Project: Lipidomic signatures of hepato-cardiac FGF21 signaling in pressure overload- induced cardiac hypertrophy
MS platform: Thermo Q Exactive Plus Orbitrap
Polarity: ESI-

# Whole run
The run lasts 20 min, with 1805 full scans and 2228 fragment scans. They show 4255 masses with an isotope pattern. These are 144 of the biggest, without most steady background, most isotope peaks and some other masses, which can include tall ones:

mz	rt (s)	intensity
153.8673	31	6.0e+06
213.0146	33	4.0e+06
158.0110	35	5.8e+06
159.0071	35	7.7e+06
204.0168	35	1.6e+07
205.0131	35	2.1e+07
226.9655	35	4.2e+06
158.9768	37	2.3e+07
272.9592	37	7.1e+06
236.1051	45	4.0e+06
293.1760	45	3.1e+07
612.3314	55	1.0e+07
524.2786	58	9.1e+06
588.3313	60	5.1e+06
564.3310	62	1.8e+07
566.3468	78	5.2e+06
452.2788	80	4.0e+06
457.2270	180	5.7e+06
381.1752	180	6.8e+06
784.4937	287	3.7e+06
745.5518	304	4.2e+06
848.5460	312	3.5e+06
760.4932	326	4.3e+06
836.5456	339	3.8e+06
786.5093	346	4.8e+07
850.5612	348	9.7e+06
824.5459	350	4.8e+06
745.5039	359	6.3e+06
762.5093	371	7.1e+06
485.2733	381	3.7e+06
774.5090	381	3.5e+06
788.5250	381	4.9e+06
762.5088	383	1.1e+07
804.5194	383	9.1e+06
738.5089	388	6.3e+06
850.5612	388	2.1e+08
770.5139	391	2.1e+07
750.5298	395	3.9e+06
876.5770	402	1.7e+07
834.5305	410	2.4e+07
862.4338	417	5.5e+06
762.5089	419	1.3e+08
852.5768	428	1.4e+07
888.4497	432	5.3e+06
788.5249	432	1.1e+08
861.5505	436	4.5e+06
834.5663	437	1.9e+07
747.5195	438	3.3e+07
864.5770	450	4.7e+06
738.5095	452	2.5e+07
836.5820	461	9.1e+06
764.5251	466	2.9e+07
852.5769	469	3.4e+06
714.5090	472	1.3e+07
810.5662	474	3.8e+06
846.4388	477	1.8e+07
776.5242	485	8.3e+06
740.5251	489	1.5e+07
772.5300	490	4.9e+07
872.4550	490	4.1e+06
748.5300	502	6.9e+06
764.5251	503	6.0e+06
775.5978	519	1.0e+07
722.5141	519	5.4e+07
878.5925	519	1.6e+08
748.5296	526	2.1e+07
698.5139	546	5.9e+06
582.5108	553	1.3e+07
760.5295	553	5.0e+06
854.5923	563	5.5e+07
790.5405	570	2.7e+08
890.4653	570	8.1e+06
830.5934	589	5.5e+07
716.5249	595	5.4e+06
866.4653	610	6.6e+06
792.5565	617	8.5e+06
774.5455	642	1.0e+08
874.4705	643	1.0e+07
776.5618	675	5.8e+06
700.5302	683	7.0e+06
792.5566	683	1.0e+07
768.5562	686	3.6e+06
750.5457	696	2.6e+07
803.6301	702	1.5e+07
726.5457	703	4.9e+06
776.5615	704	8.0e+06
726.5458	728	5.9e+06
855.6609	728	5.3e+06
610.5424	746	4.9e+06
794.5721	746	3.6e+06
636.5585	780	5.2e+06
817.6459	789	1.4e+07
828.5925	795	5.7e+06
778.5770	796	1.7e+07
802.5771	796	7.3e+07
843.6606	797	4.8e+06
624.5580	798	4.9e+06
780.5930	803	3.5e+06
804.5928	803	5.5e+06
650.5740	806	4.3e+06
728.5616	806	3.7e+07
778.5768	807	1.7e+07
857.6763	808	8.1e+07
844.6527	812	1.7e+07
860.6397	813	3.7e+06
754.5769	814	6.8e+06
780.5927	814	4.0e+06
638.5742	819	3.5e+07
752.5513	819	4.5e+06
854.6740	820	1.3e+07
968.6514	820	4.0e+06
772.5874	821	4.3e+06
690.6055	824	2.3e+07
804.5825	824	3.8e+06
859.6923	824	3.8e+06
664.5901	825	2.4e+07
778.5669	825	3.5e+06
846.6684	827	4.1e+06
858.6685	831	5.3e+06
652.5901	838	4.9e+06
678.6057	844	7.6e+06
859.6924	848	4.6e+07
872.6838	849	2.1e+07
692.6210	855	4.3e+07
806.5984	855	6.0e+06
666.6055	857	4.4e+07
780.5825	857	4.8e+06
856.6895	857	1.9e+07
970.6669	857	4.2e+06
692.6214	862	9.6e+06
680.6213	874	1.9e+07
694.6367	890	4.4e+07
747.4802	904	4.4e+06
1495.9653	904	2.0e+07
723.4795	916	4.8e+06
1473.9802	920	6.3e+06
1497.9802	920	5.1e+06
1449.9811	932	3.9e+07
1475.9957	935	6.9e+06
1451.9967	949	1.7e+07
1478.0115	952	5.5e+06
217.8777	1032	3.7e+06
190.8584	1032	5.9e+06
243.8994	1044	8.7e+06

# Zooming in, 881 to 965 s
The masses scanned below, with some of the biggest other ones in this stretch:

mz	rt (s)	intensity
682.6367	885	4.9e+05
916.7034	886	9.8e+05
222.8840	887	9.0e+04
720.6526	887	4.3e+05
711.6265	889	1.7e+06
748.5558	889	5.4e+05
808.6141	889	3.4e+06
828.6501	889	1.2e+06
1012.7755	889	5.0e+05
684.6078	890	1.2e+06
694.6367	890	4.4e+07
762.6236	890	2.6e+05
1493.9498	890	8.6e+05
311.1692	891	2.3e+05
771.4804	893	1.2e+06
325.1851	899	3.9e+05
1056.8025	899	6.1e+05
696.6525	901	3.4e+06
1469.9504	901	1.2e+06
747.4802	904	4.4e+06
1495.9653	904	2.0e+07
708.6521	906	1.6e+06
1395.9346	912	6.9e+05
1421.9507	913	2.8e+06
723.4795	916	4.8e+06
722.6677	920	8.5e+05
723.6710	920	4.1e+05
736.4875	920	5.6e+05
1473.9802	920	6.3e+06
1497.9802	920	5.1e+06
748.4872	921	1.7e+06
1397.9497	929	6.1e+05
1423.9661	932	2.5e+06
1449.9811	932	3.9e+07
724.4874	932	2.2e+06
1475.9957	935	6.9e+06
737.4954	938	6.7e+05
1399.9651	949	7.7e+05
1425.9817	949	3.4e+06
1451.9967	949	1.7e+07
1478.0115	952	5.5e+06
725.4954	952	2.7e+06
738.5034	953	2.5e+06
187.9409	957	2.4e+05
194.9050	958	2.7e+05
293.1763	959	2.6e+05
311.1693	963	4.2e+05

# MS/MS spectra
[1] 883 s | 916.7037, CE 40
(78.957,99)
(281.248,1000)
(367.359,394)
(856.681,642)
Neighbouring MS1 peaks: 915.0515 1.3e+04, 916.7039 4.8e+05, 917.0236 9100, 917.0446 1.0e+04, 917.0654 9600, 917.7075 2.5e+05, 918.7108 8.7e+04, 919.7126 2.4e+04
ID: phosphatidylcholine; PC 18:1_24:0; C50H98NO8P; [M+HCOO]-. Chain lengths come from the fragments; sn-positions and double-bond positions are open.
Peak assignments:
- 281.248 C18H33O2-
- 367.359 C24H47O2-
- 856.681 C49H95NO8P- loss of C2H4O2

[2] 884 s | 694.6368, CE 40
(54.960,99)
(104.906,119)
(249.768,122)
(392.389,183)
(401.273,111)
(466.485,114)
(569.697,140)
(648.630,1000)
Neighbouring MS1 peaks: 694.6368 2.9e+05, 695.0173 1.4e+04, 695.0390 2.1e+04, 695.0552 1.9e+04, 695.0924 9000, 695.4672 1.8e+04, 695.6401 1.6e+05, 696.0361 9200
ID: The ion is C43H84NO5-. Likely class: Sphingolipids.
Peak assignments:
- 392.389 C26H50NO-
- 648.630 C42H82NO3- loss of CH2O2

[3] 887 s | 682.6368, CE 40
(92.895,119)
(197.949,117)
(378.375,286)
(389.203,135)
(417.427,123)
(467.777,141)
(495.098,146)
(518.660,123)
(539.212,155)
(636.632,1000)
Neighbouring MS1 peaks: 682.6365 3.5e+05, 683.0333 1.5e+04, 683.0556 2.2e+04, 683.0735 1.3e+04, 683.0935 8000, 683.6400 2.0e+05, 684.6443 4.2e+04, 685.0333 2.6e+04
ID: The ion is C42H84NO5-.

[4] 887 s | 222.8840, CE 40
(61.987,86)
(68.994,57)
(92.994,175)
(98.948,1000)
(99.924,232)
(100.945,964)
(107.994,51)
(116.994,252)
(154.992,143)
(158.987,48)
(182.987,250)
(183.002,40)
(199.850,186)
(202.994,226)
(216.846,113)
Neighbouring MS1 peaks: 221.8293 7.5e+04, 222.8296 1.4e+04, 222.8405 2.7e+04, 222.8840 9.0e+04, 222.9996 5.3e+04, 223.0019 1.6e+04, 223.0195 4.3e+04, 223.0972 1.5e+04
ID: Likely inorganic or metal-containing ion. The spectrum may be mixed.

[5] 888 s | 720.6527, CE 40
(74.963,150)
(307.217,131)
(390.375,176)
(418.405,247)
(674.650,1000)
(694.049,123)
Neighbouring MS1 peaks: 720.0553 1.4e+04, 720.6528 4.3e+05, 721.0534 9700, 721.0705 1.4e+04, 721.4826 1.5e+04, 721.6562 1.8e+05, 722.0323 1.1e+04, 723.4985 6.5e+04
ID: The ion is C45H86NO5-. A better scan would help confirm this.

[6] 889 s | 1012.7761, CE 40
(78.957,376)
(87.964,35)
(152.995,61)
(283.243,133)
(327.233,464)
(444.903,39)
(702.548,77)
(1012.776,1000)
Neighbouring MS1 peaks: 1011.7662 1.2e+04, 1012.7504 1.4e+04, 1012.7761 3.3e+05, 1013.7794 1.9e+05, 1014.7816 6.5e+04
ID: Likely formula C61H108NO8P ([M-H]-, ion C61H107NO8P-).
Peak assignments:
- 152.995 C3H6O5P-
- 283.243 C21H31-
- 327.233 C22H31O2-
- 702.548 C46H72NO4-
- 1012.776 C61H107NO8P- precursor
Candidates for C61H108NO8P [M-H]-, with the chance of each:
- 0.09 CCC=CCC=CCC=CCC=CCC=CCC=CCCC(=O)OC(COC=CCCCCCCCCCCCCCC)COP(=O)(O)OCCNC(=O)CCCCCCCCCCCCCCCCC
- 0.09 CCC=CCC=CCC=CCC=CCC=CCC=CCCC(=O)OC(COC=CCCCCCCCCCCCCCCCC)COP(=O)(O)OCCNC(=O)CCCCCCCCCCCCCCC
- 0.07 CCC=CCC=CCC=CCC=CCC=CCC=CCCC(=O)OC(COC=CCCCCCCCCCCCCCCCCCCCC)COP(=O)(O)OCCNC(=O)CCCCCCCCCCC
- 0.05 CCC=CCC=CCC=CCC=CCC=CCC=CCCC(=O)OC(COC=CCCCCCCCCCCCCCCCCCC)COP(=O)(O)OCCNC(=O)CCCCCCCCCCCCC
- 0.04 CCC=CCC=CCC=CCC=CCC=CCC=CCCC(=O)OC(COC=CCCCCCCCCCCCCCCCCCCCCCC)COP(=O)(O)OCCNC(=O)CCCCCCCCC
- 0.66 something else

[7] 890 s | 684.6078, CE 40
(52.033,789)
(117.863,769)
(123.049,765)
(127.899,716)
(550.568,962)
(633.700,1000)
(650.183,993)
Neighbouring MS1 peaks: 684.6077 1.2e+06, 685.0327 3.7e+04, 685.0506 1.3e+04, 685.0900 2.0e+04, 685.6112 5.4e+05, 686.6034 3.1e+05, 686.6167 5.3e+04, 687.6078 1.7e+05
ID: Elutes with scan 2, and the two masses fit one molecule, C42H83NO3, as [M+HCOO]- there and [M+Cl]- here. That would make the ion C42H83ClNO3-.

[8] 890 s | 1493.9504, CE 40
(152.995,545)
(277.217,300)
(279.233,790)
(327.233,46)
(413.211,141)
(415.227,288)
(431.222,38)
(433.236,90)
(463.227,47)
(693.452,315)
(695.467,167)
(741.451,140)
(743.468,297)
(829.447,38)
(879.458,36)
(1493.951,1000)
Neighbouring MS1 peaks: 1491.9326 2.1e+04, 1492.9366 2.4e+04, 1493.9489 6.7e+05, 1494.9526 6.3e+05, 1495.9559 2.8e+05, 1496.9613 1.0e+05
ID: Likely formula C85H140O17P2 ([M-H]-, ion C85H139O17P2-).
Peak assignments:
- 152.995 C3H6O5P-
- 277.217 C18H29O2-
- 279.233 C18H31O2-
- 327.233 C22H31O2-
- 413.211 C28H29O3-
- 415.227 C28H31O3-
- 431.222 C28H31O4-
- 433.236 C21H38O7P-
- 463.227 C32H31O3-
- 1493.951 C85H139O17P2- precursor

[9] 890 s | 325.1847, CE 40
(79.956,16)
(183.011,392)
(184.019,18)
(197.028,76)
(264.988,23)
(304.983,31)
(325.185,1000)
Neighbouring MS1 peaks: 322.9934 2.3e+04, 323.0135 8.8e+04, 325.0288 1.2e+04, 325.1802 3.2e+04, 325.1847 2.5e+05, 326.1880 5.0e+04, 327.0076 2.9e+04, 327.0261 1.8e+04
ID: Likely formula C18H30O3S ([M-H]-, ion C18H29O3S-).
Peak assignments:
- 183.011 C8H7O3S- loss of C10H22
- 197.028 C9H9O3S- loss of C9H20
- 325.185 C18H29O3S- precursor
Candidates for C18H30O3S [M-H]-, with the chance of each:
- 0.18 4-dodecan-3-ylbenzenesulfonic acid, CCCCCCCCCC(CC)c1ccc(S(=O)(=O)O)cc1
- 0.07 4-dodecan-6-ylbenzenesulfonic acid, CCCCCCC(CCCCC)c1ccc(S(=O)(=O)O)cc1
- 0.05 3-dodecan-3-ylbenzenesulfonic acid, CCCCCCCCCC(CC)c1cccc(S(=O)(=O)O)c1
- 0.05 4-dodecan-2-ylbenzenesulfonic acid, CCCCCCCCCCC(C)c1ccc(S(=O)(=O)O)cc1
- 0.65 something else

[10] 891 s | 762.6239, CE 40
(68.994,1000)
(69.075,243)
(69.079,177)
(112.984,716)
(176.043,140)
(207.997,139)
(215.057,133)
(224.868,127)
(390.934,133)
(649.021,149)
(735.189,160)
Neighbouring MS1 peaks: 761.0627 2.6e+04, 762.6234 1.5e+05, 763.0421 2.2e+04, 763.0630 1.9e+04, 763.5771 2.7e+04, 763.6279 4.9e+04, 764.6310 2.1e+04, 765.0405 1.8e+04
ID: Elutes with scan 2, and together they fit one molecule, C42H83NO3, as [M+HCOO]- there and [M+HCOO+HCOONa]- here. The ion is then C44H85NNaO7-.

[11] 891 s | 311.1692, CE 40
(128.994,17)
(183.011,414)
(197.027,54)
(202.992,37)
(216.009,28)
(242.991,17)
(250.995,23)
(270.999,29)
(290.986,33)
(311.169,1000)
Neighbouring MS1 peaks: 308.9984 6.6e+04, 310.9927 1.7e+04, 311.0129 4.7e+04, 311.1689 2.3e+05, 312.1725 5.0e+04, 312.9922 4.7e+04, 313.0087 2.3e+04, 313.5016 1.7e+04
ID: Tentative composition C17H27O3S-. The call may need more than this one scan.
Peak assignments:
- 183.011 C8H7O3S- loss of C9H20
- 197.027 C9H9O3S- loss of C8H18
- 311.169 C17H27O3S- precursor
Candidates for C17H28O3S [M-H]-, with the chance of each:
- 0.05 C11-LAS, CCCCCCC(CCCC)c1ccc(S(=O)(=O)O)cc1
- 0.04 4-undecan-3-ylbenzenesulfonic acid, CCCCCCCCC(CC)c1ccc(S(=O)(=O)O)cc1
- 0.03 4-undecan-2-ylbenzenesulfonic acid, CCCCCCCCCC(C)c1ccc(S(=O)(=O)O)cc1
- 0.88 something else

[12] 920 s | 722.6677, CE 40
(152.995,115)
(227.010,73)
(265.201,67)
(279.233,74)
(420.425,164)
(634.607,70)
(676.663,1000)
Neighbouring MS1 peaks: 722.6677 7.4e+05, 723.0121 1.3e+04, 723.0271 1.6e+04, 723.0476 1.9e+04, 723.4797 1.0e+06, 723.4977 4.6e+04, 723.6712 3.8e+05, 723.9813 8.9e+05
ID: The ion is C45H88NO5-.
Peak assignments:
- 279.233 C18H31O2-
- 676.663 C44H86NO3- loss of CH2O2

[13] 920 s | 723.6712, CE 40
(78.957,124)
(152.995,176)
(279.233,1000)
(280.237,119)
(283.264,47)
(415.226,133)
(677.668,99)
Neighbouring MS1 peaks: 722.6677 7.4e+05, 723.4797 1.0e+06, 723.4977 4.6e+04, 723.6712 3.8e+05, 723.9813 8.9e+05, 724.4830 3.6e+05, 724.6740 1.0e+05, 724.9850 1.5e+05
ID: Tentative composition C45H88NO5-. The selected precursor is its M+1 isotope peak. The spectrum may be mixed.

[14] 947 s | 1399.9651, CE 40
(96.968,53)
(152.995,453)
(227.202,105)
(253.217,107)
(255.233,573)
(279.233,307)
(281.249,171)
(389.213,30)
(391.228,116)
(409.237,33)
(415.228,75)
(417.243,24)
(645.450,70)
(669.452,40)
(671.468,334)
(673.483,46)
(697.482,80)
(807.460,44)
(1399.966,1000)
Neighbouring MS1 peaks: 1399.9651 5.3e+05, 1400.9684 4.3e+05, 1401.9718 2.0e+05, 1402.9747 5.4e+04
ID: A weak lead: CL 68:4, C77H142O17P2, [M-H]-.
Peak assignments:
- 152.995 C3H6O5P-
- 227.202 C14H27O2-
- 253.217 C16H29O2-
- 255.233 C16H31O2-
- 279.233 C18H31O2-
- 281.249 C18H33O2-
- 391.228 C26H31O3-
- 409.237 C26H33O4-
- 415.228 C28H31O3-
- 417.243 C28H33O3-
- 1399.966 C77H141O17P2- precursor

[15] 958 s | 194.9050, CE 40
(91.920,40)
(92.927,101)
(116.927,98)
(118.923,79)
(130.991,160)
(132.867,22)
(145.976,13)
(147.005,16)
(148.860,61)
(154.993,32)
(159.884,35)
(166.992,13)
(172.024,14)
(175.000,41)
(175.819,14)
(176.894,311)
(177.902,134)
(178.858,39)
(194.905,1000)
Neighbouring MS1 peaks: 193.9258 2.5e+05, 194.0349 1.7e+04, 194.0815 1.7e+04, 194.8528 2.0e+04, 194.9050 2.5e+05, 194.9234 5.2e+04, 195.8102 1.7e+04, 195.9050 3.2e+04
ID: Likely inorganic or metal-containing ion.

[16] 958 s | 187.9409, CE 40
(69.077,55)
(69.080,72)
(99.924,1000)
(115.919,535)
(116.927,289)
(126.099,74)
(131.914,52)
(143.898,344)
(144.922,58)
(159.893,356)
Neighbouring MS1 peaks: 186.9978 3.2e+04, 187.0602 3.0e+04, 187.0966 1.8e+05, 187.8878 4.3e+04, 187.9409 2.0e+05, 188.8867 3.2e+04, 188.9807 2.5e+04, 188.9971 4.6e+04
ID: Likely inorganic or metal-containing ion.

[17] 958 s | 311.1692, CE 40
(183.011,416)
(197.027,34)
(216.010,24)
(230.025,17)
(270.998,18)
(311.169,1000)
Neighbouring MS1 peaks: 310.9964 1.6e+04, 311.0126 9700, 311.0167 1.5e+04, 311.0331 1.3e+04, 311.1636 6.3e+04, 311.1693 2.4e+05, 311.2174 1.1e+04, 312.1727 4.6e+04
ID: Likely formula C17H28O3S ([M-H]-, ion C17H27O3S-).
Peak assignments:
- 183.011 C8H7O3S- loss of C9H20
- 197.027 C9H9O3S- loss of C8H18
- 311.169 C17H27O3S- precursor
Candidates for C17H28O3S [M-H]-, with the chance of each:
- 0.13 4-undecan-3-ylbenzenesulfonic acid, CCCCCCCCC(CC)c1ccc(S(=O)(=O)O)cc1
- 0.11 4-undecan-6-ylbenzenesulfonic acid, CCCCCC(CCCCC)c1ccc(S(=O)(=O)O)cc1
- 0.07 C11-LAS, CCCCCCC(CCCC)c1ccc(S(=O)(=O)O)cc1
- 0.07 4-undecan-2-ylbenzenesulfonic acid, CCCCCCCCCC(C)c1ccc(S(=O)(=O)O)cc1
- 0.62 something else

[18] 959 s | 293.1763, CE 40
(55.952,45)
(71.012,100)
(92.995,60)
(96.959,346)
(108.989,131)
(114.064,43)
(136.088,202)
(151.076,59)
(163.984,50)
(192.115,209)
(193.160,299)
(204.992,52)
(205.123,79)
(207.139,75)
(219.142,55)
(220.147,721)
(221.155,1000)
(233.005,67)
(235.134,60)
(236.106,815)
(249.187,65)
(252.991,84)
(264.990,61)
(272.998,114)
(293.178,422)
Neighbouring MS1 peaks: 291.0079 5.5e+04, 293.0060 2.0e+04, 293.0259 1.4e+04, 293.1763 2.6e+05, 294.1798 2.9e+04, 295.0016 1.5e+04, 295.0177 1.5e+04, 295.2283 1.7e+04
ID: Ranked ion formulas (unconfirmed): C17H25O4- 0.88. Assuming C17H25O4-: assigned product ions: 235.134 C14H19O3-, 221.155 C14H21O2-, 207.139 C13H19O2-, 205.123 C13H17O2-, 193.160 C13H21O-, 151.076 C9H11O2-.

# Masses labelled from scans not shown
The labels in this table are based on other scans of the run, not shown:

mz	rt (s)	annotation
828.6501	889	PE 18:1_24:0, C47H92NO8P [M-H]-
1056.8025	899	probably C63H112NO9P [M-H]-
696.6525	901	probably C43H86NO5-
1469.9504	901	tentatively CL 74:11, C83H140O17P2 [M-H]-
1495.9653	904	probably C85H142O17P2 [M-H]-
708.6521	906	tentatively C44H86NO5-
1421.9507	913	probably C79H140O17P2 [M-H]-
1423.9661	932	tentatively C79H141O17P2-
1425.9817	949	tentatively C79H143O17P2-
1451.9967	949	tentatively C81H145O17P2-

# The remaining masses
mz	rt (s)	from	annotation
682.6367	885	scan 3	probably C42H84NO5-
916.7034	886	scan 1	PC 18:1_24:0, C50H98NO8P [M+HCOO]-
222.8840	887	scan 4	probably an inorganic or metal-containing ion
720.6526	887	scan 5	probably C45H86NO5-
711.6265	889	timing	probably [M+NO3]- of the molecule that gives 694.6367 (C42H83NO3)
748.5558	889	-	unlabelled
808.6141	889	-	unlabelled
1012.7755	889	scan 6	probably C61H108NO8P [M-H]-
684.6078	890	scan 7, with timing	probably [M+Cl]- of the molecule that gives 694.6367 (C42H83NO3)
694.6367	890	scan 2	C43H84NO5-, which with 684.6078, 711.6265 and 762.6236 fits [M+HCOO]- of C42H83NO3
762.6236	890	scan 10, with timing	probably [M+HCOO+HCOONa]- of the molecule that gives 694.6367 (C42H83NO3)
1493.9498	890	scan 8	probably C85H140O17P2 [M-H]-
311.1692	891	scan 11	tentatively C17H27O3S-
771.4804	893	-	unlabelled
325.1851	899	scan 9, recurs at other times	probably C18H30O3S [M-H]- (perhaps background, or a peak's tail)
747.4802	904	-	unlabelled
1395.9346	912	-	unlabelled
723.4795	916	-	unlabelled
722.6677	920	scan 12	C45H88NO5-
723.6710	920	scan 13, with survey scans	probably an isotope peak of 722.6677
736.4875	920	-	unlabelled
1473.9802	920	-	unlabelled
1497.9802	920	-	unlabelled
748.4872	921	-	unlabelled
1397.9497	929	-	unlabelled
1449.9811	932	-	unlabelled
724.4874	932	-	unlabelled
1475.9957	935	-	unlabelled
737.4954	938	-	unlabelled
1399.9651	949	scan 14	tentatively CL 68:4, C77H142O17P2 [M-H]-
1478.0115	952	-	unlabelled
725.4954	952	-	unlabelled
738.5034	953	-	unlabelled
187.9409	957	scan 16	probably an inorganic or metal-containing ion
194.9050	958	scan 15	probably an inorganic or metal-containing ion
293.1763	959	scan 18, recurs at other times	unlabelled (perhaps background, or a peak's tail)
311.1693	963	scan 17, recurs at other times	probably C17H28O3S [M-H]- (perhaps background, or a peak's tail)

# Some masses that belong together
- At 890 s, 4 masses probably come from one molecule, C42H83NO3: 694.6367 [M+HCOO]-, 684.6078 [M+Cl]-, 711.6265 [M+NO3]- and 762.6236 [M+HCOO+HCOONa]-.